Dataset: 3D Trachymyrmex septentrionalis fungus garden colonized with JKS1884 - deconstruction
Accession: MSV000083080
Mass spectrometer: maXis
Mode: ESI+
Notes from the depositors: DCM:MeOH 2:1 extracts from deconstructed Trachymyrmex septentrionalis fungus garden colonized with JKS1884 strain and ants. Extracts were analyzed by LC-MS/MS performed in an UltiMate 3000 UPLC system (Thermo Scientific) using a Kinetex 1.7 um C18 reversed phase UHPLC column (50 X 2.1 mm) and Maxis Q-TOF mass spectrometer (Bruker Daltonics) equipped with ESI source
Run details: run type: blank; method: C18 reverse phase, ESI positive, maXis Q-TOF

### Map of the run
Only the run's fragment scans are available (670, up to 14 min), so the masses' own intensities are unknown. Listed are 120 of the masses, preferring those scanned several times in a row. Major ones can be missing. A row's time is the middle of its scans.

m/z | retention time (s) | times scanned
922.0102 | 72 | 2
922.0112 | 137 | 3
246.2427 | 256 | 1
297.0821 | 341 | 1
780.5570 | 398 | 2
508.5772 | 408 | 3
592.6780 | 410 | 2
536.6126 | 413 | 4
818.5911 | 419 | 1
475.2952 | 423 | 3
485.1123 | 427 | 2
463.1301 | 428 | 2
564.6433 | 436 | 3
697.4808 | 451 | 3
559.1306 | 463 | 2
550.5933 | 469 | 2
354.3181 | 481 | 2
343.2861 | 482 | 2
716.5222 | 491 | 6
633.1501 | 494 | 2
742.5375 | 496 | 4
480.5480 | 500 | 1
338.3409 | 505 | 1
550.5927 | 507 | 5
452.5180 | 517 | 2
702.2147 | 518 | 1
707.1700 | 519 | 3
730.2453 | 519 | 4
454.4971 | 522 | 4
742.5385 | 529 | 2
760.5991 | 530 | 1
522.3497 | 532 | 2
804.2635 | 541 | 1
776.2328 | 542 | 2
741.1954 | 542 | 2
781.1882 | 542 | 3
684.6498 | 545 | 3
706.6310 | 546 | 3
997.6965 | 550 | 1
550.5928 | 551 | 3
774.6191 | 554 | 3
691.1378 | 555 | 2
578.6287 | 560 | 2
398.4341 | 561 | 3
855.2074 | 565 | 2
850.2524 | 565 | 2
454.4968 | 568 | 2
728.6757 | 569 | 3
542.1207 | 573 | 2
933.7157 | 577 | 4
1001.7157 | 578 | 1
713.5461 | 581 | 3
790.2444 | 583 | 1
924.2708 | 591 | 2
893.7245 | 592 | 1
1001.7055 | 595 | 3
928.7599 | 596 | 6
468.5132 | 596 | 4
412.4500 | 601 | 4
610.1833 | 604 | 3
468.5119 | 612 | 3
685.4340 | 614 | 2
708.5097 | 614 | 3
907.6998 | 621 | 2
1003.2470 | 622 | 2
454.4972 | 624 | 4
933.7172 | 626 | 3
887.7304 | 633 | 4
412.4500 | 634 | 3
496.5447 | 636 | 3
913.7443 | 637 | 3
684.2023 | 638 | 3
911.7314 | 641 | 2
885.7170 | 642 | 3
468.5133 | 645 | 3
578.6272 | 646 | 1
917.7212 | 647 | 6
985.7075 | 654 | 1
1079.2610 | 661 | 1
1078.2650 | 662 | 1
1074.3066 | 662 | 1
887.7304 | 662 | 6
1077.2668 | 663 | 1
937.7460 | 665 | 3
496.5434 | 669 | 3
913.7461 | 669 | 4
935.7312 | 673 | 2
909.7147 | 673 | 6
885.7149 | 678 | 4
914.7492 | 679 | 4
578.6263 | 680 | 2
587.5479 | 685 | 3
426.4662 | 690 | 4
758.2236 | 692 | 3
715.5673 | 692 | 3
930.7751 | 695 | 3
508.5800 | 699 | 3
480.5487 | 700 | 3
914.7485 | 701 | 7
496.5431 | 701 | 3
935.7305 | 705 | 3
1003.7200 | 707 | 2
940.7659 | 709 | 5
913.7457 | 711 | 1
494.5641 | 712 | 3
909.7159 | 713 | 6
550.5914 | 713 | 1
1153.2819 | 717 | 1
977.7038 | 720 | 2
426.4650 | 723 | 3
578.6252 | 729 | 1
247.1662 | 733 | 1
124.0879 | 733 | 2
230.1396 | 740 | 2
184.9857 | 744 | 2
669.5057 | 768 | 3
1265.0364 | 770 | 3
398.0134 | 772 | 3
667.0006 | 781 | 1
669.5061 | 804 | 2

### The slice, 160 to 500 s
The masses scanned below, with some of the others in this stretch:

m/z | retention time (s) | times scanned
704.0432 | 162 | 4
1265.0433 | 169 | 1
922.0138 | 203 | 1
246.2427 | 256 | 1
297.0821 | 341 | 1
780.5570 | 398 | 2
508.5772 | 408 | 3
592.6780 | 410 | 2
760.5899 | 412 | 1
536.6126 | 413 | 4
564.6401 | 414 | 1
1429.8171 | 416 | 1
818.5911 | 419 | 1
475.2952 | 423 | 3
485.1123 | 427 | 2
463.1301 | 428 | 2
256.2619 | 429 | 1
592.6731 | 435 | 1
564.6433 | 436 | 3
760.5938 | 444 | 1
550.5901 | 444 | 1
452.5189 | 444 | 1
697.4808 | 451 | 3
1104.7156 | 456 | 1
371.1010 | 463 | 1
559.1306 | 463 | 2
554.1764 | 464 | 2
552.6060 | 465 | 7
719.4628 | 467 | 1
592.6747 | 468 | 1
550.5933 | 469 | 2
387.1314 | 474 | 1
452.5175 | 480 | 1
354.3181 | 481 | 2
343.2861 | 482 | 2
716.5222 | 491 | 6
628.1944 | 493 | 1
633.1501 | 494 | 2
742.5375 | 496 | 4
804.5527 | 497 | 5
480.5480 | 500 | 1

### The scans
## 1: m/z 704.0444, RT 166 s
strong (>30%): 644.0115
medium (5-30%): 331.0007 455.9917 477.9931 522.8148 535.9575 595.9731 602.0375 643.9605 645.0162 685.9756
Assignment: Formula C19H21ClF3N3O20 ([M+H]+), rings plus double bonds: 9. No structure assigned.
Peak assignments: 644.0115 C18H18ClF3NO19+ (loss of CH4N2O); 535.9575 C13H11ClNO20+

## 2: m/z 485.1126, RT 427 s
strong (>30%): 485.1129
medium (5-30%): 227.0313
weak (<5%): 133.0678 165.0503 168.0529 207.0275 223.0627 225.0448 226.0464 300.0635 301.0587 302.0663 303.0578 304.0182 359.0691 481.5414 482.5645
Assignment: Tentative composition C23H21F3N2NaO3S+. This ion alone may not settle the call.
Peak assignments: 485.1129 C23H21F3N2NaO3S+ (precursor); 133.0678 C6H13OS+

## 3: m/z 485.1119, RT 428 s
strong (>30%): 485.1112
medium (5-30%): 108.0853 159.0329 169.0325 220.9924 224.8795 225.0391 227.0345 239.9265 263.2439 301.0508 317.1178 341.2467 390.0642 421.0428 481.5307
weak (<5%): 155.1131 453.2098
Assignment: Composition C23H21F3N2NaO3S+; not identified further. This ion alone may not settle the call.
Peak assignments: 485.1112 C23H21F3N2NaO3S+ (precursor); 159.0329 C7H5FN2Na+

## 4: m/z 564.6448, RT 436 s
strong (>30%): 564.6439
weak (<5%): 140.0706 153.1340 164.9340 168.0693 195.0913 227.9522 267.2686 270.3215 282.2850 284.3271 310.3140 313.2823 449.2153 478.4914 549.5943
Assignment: Tentative composition C39H82N+. A better scan would help confirm this.

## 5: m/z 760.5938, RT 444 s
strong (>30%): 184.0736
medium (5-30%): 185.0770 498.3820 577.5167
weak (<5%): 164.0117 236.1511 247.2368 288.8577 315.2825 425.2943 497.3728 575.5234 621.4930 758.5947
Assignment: A weak lead: SM 36:3;O3, C41H79N2O7P, [M+NH4]+.
Peak assignments: 184.0736 C5H15NO4P+

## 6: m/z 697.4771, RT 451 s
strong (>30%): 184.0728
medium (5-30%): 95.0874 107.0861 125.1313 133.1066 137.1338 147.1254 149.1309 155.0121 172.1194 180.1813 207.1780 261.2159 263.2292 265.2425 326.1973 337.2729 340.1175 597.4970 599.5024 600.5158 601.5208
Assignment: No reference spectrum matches. Formula: undetermined. Mass differences fit H3PO4 to 599.5024. Low-mass fragments fit 172.1194 C6H14N5O+, 107.0861 C8H11+.

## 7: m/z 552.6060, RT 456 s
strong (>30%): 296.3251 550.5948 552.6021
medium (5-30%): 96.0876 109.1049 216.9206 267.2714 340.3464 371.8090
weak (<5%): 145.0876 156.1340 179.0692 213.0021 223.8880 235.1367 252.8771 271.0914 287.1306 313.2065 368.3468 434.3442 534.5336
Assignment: Likely siloxane background ion. A better scan would help confirm this.

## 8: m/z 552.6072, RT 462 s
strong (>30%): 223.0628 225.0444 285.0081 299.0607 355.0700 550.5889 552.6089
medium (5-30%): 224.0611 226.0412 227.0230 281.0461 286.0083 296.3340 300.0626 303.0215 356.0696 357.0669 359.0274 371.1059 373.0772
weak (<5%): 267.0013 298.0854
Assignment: Likely siloxane background ion.

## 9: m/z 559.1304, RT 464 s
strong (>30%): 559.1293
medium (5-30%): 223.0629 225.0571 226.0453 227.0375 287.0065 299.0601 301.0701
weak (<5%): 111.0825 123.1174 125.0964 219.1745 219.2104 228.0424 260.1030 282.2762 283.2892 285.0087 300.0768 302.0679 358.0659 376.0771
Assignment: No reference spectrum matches. Formula: undetermined. Low-mass fragments fit 125.0964 C8H13O+, 123.1174 C9H15+.

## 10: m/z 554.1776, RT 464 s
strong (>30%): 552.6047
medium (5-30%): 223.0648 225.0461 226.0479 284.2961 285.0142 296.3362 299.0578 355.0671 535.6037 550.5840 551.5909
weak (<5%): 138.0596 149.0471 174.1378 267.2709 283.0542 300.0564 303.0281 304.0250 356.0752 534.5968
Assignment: Likely siloxane background ion. A better scan would help confirm this.

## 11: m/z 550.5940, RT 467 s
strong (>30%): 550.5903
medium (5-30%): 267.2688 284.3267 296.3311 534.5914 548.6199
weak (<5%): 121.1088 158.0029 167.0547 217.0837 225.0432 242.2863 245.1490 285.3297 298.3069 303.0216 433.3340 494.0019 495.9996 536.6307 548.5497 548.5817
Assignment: Tentative composition C37H76NO+. A better scan would help confirm this.

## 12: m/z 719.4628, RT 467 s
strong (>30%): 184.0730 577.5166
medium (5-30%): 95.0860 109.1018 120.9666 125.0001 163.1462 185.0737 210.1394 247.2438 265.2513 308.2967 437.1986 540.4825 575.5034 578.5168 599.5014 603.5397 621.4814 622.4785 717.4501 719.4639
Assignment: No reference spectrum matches. Formula: undetermined. Low-mass fragments fit 109.1018 C8H13+, 95.0860 C7H11+.

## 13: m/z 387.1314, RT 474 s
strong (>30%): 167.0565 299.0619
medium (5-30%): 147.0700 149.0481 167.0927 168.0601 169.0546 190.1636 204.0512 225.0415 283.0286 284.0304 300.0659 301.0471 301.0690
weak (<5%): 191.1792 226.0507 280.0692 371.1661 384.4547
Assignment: Likely siloxane background ion.

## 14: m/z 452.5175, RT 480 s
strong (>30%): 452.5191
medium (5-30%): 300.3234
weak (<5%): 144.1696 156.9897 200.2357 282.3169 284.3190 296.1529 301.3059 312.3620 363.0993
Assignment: Tentative composition C31H66N+.

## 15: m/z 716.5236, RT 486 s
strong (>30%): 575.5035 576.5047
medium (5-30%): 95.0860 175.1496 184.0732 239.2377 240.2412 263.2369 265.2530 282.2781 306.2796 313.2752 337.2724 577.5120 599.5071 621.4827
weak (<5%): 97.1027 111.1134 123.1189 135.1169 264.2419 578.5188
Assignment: Composition C39H75NO8P+; not identified further. Likely class: Glycerophospholipids.
Peak assignments: 575.5035 C37H67O4+; 337.2724 C21H37O3+; 313.2752 C19H37O3+; 306.2796 C20H36NO+; 282.2781 C18H36NO+; 265.2530 C18H33O+; 263.2369 C18H31O+; 239.2377 C16H31O+; 184.0732 C5H15NO4P+; 135.1169 C10H15+; 95.0860 C7H11+

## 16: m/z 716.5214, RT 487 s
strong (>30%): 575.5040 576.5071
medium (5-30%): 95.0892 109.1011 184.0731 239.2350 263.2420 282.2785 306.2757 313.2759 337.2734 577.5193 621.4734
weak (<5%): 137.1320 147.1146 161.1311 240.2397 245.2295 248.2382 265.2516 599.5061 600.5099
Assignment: Composition C39H75NO8P+; not identified further. Likely class: Glycerophospholipids.
Peak assignments: 577.5193 C37H69O4+; 575.5040 C37H67O4+; 337.2734 C21H37O3+; 313.2759 C19H37O3+; 282.2785 C18H36NO+; 184.0731 C5H15NO4P+; 137.1320 C10H17+; 109.1011 C8H13+

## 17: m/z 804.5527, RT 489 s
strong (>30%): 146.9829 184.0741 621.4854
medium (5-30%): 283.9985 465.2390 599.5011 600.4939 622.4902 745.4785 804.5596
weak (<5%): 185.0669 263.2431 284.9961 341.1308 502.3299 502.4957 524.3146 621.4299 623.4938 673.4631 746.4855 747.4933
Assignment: Composition C44H80NNaO8P+; not identified further. Likely class: Glycerophospholipids.
Peak assignments: 804.5596 C44H80NNaO8P+ (precursor); 745.4785 C41H71NaO8P+ (loss of C3H9N); 146.9829 C2H5NaO4P+

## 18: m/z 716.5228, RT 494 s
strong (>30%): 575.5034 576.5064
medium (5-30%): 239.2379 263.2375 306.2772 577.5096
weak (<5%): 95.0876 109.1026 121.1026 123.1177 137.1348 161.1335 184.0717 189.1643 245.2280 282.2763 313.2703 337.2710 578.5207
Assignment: Level 3: PE 34:2 | C39H74NO8P | [M+H]+. Sum composition; the individual chains are not resolved.
Peak assignments: 575.5034 C37H67O4+; 263.2375 C18H31O+; 239.2379 C16H31O+; 123.1177 C9H15+

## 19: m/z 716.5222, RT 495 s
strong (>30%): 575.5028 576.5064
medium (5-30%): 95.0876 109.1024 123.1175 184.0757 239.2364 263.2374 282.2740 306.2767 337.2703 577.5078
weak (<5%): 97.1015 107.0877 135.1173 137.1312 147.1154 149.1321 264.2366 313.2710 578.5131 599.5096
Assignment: Composition C39H75NO8P+; not identified further.
Peak assignments: 575.5028 C37H67O4+; 263.2374 C18H31O+; 239.2364 C16H31O+; 184.0757 C12H10NO+; 123.1175 C9H15+

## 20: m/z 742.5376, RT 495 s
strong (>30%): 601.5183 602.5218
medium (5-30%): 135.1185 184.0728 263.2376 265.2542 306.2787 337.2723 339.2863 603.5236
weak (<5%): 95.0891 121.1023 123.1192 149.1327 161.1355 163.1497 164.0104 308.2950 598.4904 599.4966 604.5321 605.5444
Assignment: Composition C41H77NO8P+; not identified further.
Peak assignments: 601.5183 C39H69O4+; 308.2950 C20H38NO+; 306.2787 C20H36NO+; 265.2542 C18H33O+; 263.2376 C18H31O+; 184.0728 C5H15NO4P+; 149.1327 C11H17+; 121.1023 C9H13+

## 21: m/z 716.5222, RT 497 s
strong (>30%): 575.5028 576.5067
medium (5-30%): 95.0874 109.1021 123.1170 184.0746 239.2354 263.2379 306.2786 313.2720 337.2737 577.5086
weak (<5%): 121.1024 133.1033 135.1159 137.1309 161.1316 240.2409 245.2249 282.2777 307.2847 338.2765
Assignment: Composition C39H75NO8P+; not identified further.
Peak assignments: 575.5028 C37H67O4+; 337.2737 C21H37O3+; 306.2786 C20H36NO+; 263.2379 C18H31O+; 184.0746 C5H15NO4P+; 123.1170 C9H15+; 109.1021 C8H13+

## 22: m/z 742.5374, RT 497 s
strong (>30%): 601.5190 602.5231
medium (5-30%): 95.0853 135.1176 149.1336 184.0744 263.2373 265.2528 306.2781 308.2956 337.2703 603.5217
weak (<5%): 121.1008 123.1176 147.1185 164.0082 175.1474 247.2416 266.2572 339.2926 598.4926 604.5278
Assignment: Composition C41H77NO8P+; not identified further. Likely class: Glycerophospholipids.
Peak assignments: 601.5190 C39H69O4+; 308.2956 C20H38NO+; 306.2781 C20H36NO+; 265.2528 C18H33O+; 263.2373 C18H31O+; 247.2416 C18H31+; 184.0744 C5H15NO4P+; 149.1336 C11H17+; 135.1176 C10H15+; 123.1176 C9H15+; 95.0853 C7H11+

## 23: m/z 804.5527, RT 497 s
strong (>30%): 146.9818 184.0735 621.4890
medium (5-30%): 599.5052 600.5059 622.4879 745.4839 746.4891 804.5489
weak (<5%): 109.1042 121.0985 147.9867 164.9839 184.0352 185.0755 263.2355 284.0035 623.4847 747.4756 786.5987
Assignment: Composition C44H80NNaO8P+; not identified further. Likely class: Glycerophospholipids.
Peak assignments: 804.5489 C44H80NNaO8P+ (precursor); 146.9818 C2H5NaO4P+

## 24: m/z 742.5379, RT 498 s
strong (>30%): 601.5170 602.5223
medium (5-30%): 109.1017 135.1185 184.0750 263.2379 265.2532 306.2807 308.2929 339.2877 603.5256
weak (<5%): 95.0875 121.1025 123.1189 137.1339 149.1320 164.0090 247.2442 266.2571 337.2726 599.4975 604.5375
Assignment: Composition C41H77NO8P+; not identified further.
Peak assignments: 601.5170 C39H69O4+; 306.2807 C20H36NO+; 265.2532 C18H33O+; 263.2379 C18H31O+; 184.0750 C12H10NO+; 149.1320 C11H17+; 109.1017 C8H13+

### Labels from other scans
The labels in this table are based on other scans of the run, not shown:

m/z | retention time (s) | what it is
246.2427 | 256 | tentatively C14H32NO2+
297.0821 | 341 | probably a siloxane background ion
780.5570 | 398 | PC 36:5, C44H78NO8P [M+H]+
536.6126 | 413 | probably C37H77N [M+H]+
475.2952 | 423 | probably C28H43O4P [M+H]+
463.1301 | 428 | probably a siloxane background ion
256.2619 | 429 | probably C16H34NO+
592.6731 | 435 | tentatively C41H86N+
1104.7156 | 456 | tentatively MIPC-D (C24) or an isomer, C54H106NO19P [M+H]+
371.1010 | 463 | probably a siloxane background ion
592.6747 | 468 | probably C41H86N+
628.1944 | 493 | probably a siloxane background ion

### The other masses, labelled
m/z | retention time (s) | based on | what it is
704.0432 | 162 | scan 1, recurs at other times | probably C19H21ClF3N3O20 [M+H]+ (perhaps background, or a peak's tail)
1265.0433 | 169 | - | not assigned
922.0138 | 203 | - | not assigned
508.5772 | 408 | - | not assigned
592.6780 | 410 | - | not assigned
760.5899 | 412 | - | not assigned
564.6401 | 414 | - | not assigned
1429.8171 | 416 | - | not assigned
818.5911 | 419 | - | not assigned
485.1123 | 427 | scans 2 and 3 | tentatively C23H21F3N2NaO3S+
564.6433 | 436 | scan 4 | tentatively C39H82N+
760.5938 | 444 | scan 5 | tentatively SM 36:3;O3, C41H79N2O7P [M+NH4]+
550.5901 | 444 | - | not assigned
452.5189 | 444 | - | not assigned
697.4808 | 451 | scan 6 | not assigned
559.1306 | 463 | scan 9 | not assigned
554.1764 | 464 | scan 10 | probably a siloxane background ion
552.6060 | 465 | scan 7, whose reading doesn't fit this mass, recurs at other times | not assigned (perhaps background, or a peak's tail)
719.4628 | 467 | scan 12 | not assigned
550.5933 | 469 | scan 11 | tentatively C37H76NO+
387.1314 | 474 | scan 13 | probably a siloxane background ion
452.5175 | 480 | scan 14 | tentatively C31H66N+
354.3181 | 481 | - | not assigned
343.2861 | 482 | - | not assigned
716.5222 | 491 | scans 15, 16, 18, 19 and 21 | PE 34:2, C39H74NO8P [M+H]+
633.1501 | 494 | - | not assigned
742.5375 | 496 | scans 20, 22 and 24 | C41H77NO8P+
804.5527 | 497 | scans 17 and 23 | C44H80NNaO8P+
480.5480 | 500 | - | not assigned